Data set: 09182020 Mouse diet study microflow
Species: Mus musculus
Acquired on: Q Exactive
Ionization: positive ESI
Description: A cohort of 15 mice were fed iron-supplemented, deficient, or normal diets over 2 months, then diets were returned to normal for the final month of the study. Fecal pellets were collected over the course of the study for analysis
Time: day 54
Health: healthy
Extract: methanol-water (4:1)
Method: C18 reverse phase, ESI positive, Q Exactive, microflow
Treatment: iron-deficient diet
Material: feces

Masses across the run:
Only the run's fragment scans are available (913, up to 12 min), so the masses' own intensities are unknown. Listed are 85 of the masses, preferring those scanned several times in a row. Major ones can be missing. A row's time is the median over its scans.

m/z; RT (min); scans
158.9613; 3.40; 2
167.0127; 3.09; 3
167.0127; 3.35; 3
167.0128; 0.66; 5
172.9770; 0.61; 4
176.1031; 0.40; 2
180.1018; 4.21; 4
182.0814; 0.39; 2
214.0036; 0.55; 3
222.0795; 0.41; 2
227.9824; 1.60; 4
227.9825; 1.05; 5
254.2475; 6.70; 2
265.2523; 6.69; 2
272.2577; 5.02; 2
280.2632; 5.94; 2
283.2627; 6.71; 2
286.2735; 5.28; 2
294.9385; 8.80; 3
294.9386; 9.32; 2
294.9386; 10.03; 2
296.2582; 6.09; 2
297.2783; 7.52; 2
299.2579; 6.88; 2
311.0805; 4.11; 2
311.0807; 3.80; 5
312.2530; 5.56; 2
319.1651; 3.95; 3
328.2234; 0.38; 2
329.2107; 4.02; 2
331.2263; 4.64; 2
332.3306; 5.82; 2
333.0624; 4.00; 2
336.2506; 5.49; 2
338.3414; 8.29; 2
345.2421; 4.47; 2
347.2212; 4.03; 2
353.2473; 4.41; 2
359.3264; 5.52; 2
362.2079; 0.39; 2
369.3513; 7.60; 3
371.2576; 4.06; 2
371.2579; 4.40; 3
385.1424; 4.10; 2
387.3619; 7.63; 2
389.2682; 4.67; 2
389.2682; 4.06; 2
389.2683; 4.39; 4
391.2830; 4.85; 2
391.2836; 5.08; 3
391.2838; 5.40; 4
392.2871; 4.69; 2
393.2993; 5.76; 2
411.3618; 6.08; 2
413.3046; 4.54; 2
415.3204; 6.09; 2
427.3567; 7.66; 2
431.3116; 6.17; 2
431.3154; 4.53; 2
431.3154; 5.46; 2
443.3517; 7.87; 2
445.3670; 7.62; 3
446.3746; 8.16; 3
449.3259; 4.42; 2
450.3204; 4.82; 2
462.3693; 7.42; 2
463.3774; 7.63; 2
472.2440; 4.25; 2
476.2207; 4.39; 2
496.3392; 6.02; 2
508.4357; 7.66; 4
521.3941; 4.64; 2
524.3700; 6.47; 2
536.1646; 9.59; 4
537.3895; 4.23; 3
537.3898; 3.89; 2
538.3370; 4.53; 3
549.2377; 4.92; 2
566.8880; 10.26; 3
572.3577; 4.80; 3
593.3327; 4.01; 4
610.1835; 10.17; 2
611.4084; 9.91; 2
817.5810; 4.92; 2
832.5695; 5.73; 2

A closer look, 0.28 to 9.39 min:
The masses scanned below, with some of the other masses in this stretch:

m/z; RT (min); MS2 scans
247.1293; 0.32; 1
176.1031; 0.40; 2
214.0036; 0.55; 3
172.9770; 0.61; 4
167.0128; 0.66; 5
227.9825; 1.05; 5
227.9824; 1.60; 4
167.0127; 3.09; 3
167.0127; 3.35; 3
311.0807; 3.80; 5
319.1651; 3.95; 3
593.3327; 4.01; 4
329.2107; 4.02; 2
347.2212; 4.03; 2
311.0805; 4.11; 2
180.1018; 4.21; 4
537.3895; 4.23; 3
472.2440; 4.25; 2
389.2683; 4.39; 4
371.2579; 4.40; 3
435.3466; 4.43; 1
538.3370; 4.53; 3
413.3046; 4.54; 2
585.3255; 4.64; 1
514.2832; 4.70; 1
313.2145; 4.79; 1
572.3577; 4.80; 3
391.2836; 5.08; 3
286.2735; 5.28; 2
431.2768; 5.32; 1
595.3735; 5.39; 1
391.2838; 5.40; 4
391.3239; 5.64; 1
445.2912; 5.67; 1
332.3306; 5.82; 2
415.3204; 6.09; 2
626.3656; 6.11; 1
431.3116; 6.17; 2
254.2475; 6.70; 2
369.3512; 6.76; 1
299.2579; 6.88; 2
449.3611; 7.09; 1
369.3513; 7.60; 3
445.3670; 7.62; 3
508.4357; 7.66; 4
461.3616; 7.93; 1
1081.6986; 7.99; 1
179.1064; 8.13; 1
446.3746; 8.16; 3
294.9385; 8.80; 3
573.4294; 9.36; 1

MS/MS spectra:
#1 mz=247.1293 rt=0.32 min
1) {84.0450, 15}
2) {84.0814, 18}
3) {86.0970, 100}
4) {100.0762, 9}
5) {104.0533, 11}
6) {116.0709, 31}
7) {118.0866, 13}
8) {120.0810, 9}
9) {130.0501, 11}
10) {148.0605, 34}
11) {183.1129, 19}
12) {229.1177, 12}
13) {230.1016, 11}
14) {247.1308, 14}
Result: [M+H]+ of C10H18N2O5; a weak lead is aspartylleucine, CC(C)CC(NC(=O)C(N)CC(=O)O)C(=O)O or something close to it. This scan alone may not settle the call.
Ranked candidates for C10H18N2O5 [M+H]+:
aspartylleucine, CC(C)CC(NC(=O)C(N)CC(=O)O)C(=O)O: 0.21
Asp-Ile, CCC(C)C(NC(=O)C(N)CC(=O)O)C(=O)O: 0.11
Leu-Asp, CC(C)CC(N)C(=O)NC(CC(=O)O)C(=O)O: 0.03
none of these: 0.65
Assigned peaks:
247.1308 precursor
230.1016 C10H16NO5+ (loss of NH3)
229.1177 C10H17N2O4+ (loss of H2O)
183.1129 C9H15N2O2+ (loss of CH2O2 + H2O)
148.0605 C5H10NO4+ (loss of C5H9NO)
130.0501 C5H8NO3+
120.0810 C8H10N+
118.0866 C5H12NO2+
116.0709 C5H10NO2+
100.0762 C5H10NO+
86.0970 C5H12N+
84.0814 C5H10N+
84.0450 C4H6NO+

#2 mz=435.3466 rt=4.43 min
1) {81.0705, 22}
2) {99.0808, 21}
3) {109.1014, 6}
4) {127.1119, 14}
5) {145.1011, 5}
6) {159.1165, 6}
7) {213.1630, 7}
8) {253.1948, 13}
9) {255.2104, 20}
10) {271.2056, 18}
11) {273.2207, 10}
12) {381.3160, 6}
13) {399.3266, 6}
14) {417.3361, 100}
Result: C27H47O4+; most likely C27H46O4 as [M+H]+. No structure assigned. Likely class: Steroids and steroid derivatives.
Assigned peaks:
417.3361 C27H45O3+ (loss of H2O)
399.3266 C27H43O2+ (loss of 2 H2O)
381.3160 C27H41O+ (loss of 3 H2O)
273.2207 C19H29O+
213.1630 C16H21+
159.1165 C12H15+
145.1011 C11H13+
127.1119 C8H15O+
109.1014 C8H13+
99.0808 C6H11O+
81.0705 C6H9+

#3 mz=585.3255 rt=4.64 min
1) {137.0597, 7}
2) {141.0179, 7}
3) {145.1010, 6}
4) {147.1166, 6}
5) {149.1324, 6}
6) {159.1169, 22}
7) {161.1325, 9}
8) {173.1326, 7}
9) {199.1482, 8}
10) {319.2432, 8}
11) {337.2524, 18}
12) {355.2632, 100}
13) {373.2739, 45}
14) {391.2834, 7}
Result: C30H49O11+; most likely C30H48O11 as [M+H]+. No structure assigned. Likely class: Steroids and steroid derivatives.
Ranked candidates for C30H48O11 [M+H]+:
hyocholate 6-O-(beta-glucuronate), CC(CCC(=O)O)C1CCC2C3C(O)C(OC4OC(C(=O)O)C(O)C(O)C4O)C4CC(O)CCC4(C)C3CCC12C: 0.08
CC(CCC(=O)O)C1CCC2C3C(OC4OC(C(=O)O)C(O)C(O)C4O)C(O)C4CC(O)CCC4(C)C3CCC12C: 0.06
none of these: 0.86
Assigned peaks:
373.2739 C24H37O3+
355.2632 C24H35O2+
319.2432 C24H31+
199.1482 C15H19+
173.1326 C13H17+
161.1325 C12H17+
159.1169 C12H15+
149.1324 C11H17+
147.1166 C11H15+
145.1010 C11H13+
141.0179 C6H5O4+
137.0597 C8H9O2+

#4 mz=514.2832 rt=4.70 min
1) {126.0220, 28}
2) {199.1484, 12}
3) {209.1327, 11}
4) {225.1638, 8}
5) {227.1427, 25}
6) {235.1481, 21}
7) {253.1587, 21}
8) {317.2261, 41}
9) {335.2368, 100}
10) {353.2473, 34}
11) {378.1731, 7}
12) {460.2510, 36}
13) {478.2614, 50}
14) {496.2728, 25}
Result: Tentatively 7-oxo-taurodeoxycholate, CC(CCC(=O)NCCS(=O)(=O)O)C1CCC2C3C(=O)CC4CC(O)CCC4(C)C3CC(O)C12C (C26H43NO7S, [M+H]+). Likely class: Steroids and steroid derivatives.
Ranked candidates for C26H43NO7S [M+H]+:
7-oxo-taurodeoxycholate, CC(CCC(=O)NCCS(=O)(=O)O)C1CCC2C3C(=O)CC4CC(O)CCC4(C)C3CC(O)C12C: 0.53
none of these: 0.47
Assigned peaks:
496.2728 C26H42NO6S+ (loss of H2O)
478.2614 C26H40NO5S+ (loss of 2 H2O)
460.2510 C26H38NO4S+ (loss of 3 H2O)
353.2473 C24H33O2+
335.2368 C24H31O+
317.2261 C24H29+
253.1587 C18H21O+
235.1481 C18H19+
227.1427 C16H19O+
225.1638 C17H21+
209.1327 C16H17+
199.1484 C15H19+
126.0220 C2H8NO3S+

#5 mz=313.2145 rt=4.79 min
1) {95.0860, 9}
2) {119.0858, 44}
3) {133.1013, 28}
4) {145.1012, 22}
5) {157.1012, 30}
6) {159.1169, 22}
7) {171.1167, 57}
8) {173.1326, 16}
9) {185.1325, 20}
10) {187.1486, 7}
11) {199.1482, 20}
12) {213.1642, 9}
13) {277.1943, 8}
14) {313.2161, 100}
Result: Tentative composition C21H29O2+.
Assigned peaks:
313.2161 precursor
213.1642 C16H21+
199.1482 C15H19+
187.1486 C14H19+
185.1325 C14H17+
173.1326 C13H17+
171.1167 C13H15+
159.1169 C12H15+
157.1012 C12H13+
145.1012 C11H13+
133.1013 C10H13+
119.0858 C9H11+
95.0860 C7H11+

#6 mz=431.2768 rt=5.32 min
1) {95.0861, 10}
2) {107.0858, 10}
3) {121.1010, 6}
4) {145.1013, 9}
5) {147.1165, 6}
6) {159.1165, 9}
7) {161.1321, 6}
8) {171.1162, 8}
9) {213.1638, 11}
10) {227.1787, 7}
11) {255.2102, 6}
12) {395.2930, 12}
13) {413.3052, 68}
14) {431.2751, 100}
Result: Tentative composition C24H40NaO5+.

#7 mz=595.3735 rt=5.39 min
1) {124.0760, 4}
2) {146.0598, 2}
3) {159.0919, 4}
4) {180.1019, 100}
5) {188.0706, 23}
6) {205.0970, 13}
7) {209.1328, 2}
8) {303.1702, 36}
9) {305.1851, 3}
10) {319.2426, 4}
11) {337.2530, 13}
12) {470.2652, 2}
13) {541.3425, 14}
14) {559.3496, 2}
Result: [M+H]+ of C35H50N2O6; probably Trp-CA, CC(CCC(=O)NC(Cc1c[nH]c2ccccc12)C(=O)O)C1CCC2C3C(O)CC4CC(O)CCC4(C)C3CC(O)C12C or a near isomer. Likely class: Steroids and steroid derivatives.
Ranked candidates for C35H50N2O6 [M+H]+:
Trp-CA, CC(CCC(=O)NC(Cc1c[nH]c2ccccc12)C(=O)O)C1CCC2C3C(O)CC4CC(O)CCC4(C)C3CC(O)C12C: 0.21
none of these: 0.79
Assigned peaks:
541.3425 C35H45N2O3+ (loss of 3 H2O)
337.2530 C24H33O+
319.2426 C24H31+
303.1702 C17H23N2O3+
205.0970 C11H13N2O2+
188.0706 C11H10NO2+
180.1019 C10H14NO2+
159.0919 C10H11N2+
124.0760 C7H10NO+

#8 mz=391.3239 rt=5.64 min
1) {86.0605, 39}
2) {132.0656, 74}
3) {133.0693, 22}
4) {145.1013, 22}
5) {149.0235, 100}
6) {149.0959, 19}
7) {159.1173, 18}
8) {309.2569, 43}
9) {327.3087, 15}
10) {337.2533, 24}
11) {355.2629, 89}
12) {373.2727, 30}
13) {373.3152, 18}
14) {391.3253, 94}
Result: Tentative composition C21H44NO5+. What was isolated is the M+1 isotope of that ion.

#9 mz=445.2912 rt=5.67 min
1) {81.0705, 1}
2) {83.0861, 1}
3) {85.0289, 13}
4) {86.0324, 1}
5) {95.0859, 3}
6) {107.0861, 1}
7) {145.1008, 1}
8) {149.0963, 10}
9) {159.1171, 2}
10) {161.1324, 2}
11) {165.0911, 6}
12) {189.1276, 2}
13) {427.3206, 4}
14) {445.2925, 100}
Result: By mass alone: 165.0911 C10H13O2+, 161.1324 C12H17+, 159.1171 C12H15+, 149.0963 C10H13O+, 107.0861 C8H11+, 95.0859 C7H11+, 85.0289 C4H5O2+. Formula candidates: C25H42NaO5+ 0.10. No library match.

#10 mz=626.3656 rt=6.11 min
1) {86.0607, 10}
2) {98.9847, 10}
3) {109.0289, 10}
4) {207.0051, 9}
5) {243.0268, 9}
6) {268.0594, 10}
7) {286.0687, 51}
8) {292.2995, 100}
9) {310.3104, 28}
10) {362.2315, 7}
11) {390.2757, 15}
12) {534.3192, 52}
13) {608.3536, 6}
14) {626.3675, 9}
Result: Tentative composition C29H57NO11P+.
Assigned peaks:
626.3675 precursor
534.3192 C26H49NO8P+ (loss of C3H8O3)
310.3104 C20H40NO+
292.2995 C20H38N+
286.0687 C8H17NO8P+
243.0268 C6H12O8P+
207.0051 C6H8O6P+
109.0289 C6H5O2+
98.9847 H4O4P+
86.0607 C4H8NO+

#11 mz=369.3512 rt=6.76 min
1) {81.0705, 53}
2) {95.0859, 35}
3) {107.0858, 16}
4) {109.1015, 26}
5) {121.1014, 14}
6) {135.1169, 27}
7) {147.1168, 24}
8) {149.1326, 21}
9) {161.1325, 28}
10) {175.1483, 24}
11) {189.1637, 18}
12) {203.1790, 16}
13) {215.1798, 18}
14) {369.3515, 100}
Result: [M+H-2H2O]+ of C27H48O2; a weak lead is 5-beta-cholestan-3-beta,6-beta-diol, CC(C)CCCC(C)C1CCC2C3CC(O)C4CC(O)CCC4(C)C3CCC12C or something close to it. Likely class: Steroids and steroid derivatives.
Assigned peaks:
369.3515 precursor
215.1798 C16H23+
203.1790 C15H23+
189.1637 C14H21+
175.1483 C13H19+
161.1325 C12H17+
149.1326 C11H17+
147.1168 C11H15+
135.1169 C10H15+
121.1014 C9H13+
109.1015 C8H13+
107.0858 C8H11+
95.0859 C7H11+
81.0705 C6H9+

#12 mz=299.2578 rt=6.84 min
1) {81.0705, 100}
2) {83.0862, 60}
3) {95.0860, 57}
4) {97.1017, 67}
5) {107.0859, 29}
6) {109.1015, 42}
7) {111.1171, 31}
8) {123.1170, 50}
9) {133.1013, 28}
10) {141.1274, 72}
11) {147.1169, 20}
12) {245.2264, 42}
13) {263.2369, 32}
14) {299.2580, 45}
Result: C18H35O3+; most likely C18H34O3 as [M+H]+. No structure assigned.
Ranked candidates for C18H34O3 [M+H]+:
FA 18:1+1O, CCCCCCCCC1OC1CCCCCCCC(=O)O: 0.26
10-Oxooctadecanoic acid, CCCCCCCCC(=O)CCCCCCCCC(=O)O: 0.05
12-Oxooctadecanoic acid, CCCCCCC(=O)CCCCCCCCCCC(=O)O: 0.04
none of these: 0.65
Assigned peaks:
299.2580 precursor
263.2369 C18H31O+ (loss of 2 H2O)
245.2264 C18H29+ (loss of 3 H2O)
147.1169 C11H15+
141.1274 C9H17O+
133.1013 C10H13+
123.1170 C9H15+
111.1171 C8H15+
109.1015 C8H13+
107.0859 C8H11+
97.1017 C7H13+
95.0860 C7H11+
83.0862 C6H11+
81.0705 C6H9+

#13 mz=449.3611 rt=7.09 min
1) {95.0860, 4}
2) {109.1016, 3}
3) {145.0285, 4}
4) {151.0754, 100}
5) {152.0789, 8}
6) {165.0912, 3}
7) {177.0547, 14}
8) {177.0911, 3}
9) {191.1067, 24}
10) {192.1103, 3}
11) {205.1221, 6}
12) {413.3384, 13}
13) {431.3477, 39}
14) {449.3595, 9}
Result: Tentative composition C28H49O4+.
Assigned peaks:
449.3595 precursor
205.1221 C13H17O2+
191.1067 C12H15O2+
177.0547 C10H9O3+
151.0754 C9H11O2+
145.0285 C9H5O2+

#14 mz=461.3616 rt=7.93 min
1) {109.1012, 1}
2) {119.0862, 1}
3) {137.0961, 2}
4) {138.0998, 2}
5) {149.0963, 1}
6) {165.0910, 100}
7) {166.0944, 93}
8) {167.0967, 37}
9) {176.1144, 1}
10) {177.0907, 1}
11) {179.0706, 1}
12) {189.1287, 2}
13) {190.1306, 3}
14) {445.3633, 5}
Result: Tentative composition C29H49O4+. Another ion of the same compound would help confirm this. Much of the strong signal is not assigned to this ion.

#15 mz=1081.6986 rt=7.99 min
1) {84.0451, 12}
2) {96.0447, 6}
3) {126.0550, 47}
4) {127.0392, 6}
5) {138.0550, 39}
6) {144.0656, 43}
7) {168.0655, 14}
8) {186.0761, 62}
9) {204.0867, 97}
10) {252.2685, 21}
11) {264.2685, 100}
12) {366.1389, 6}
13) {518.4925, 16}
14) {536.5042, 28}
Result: C54H101N2O19+; most likely C54H100N2O19 as [M+H]+. No structure assigned. Likely class: Sphingolipids.
Ranked candidates for C54H100N2O19 [M+H]+:
CCCCCCCCCCCCCC=CC(O)C(COC1OC(CO)C(OC2OC(CO)C(OC3OC(CO)C(O)C(O)C3NC(C)=O)C(O)C2O)C(O)C1O)NC(=O)C(O)CCCCCCCCCCCCCC (in silico): 0.09
GA2 t18:0/16:1, CCCCCCC=CCCCCCCCC(=O)NC(COC1OC(CO)C(OC2OC(CO)C(OC3OC(CO)C(O)C(O)C3NC(C)=O)C(O)C2O)C(O)C1O)C(O)C(O)CCCCCCCCCCCCCC: 0.05
none of these: 0.86
Assigned peaks:
518.4925 C34H64NO2+
366.1389 C14H24NO10+
264.2685 C18H34N+
252.2685 C17H34N+
204.0867 C8H14NO5+
186.0761 C8H12NO4+
168.0655 C8H10NO3+
144.0656 C6H10NO3+
138.0550 C7H8NO2+
127.0392 C6H7O3+
126.0550 C6H8NO2+
96.0447 C5H6NO+
84.0451 C4H6NO+

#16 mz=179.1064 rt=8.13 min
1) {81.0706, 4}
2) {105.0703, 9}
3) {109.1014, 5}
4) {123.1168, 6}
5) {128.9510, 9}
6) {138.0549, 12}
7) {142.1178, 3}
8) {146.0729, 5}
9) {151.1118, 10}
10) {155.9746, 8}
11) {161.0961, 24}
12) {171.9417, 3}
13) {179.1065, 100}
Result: C11H15O2+; most likely C11H14O2 as [M+H]+. No structure assigned.
Ranked candidates for C11H14O2 [M+H]+:
CC12CCC(=O)C=C1CCCC2=O: 0.13
7a-ethyl-2,3,6,7-tetrahydroindene-1,5-dione, CCC12CCC(=O)C=C1CCC2=O: 0.03
none of these: 0.84
Assigned peaks:
179.1065 precursor
161.0961 C11H13O+ (loss of H2O)
151.1118 C10H15O+ (loss of CO)
146.0729 C10H10O+•
123.1168 C9H15+ (loss of C2O2)
109.1014 C8H13+ (loss of C3H2O2)
105.0703 C8H9+ (loss of C3H6O2)
81.0706 C6H9+ (loss of C5H6O2)

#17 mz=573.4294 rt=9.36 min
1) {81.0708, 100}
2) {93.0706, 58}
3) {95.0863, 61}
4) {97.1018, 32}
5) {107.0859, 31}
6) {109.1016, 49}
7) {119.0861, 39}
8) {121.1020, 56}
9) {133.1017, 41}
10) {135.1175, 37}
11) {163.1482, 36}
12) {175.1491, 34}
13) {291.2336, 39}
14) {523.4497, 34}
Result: By mass alone: 163.1482 C12H19+, 133.1017 C10H13+, 119.0861 C9H11+, 109.1016 C8H13+, 107.0859 C8H11+. No formula scored well. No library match.

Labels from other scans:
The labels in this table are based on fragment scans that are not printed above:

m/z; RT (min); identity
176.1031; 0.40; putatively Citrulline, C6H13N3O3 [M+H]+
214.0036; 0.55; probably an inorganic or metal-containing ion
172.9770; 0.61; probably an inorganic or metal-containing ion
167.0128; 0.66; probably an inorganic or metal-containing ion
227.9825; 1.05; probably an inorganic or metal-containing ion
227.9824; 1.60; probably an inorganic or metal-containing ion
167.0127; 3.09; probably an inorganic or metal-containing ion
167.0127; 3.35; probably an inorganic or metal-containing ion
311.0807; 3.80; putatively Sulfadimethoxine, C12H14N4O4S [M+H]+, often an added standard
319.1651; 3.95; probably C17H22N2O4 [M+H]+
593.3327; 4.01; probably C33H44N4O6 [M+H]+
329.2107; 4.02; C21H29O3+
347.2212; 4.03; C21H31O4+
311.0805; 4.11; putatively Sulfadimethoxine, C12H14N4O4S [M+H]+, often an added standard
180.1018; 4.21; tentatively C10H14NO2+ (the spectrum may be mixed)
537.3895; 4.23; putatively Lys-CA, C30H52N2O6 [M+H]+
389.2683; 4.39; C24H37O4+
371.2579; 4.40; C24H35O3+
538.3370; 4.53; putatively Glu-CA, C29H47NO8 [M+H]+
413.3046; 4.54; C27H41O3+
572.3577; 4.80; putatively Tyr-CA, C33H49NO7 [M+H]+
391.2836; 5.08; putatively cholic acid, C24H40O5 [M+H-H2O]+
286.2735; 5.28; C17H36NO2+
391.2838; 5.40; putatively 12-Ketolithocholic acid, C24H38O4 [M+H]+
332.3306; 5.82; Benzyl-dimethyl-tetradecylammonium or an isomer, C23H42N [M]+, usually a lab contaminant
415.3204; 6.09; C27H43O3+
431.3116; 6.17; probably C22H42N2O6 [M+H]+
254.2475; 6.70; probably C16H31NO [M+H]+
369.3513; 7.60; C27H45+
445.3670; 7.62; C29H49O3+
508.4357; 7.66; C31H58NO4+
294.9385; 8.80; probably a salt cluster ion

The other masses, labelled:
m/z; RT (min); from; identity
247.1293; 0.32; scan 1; tentatively aspartylleucine or an isomer, C10H18N2O5 [M+H]+
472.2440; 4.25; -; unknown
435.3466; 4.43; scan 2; probably C27H46O4 [M+H]+
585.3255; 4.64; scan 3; probably C30H48O11 [M+H]+
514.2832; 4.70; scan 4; tentatively 7-oxo-taurodeoxycholate, C26H43NO7S [M+H]+
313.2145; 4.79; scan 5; tentatively C21H29O2+
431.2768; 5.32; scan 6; tentatively C24H40NaO5+
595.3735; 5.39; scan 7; likely Trp-CA or an isomer, C35H50N2O6 [M+H]+
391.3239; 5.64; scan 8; perhaps an isotope peak of C21H44NO5+
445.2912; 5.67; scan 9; unknown
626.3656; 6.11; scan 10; tentatively C29H57NO11P+
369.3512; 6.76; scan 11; tentatively 5-beta-cholestan-3-beta,6-beta-diol or an isomer, C27H48O2 [M+H-2H2O]+
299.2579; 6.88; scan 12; probably C18H34O3 [M+H]+
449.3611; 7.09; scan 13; tentatively C28H49O4+
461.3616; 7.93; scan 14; tentatively C29H49O4+ (the spectrum may be mixed)
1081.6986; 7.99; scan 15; probably C54H100N2O19 [M+H]+
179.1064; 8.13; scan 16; probably C11H14O2 [M+H]+
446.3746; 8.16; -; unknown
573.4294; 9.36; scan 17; unknown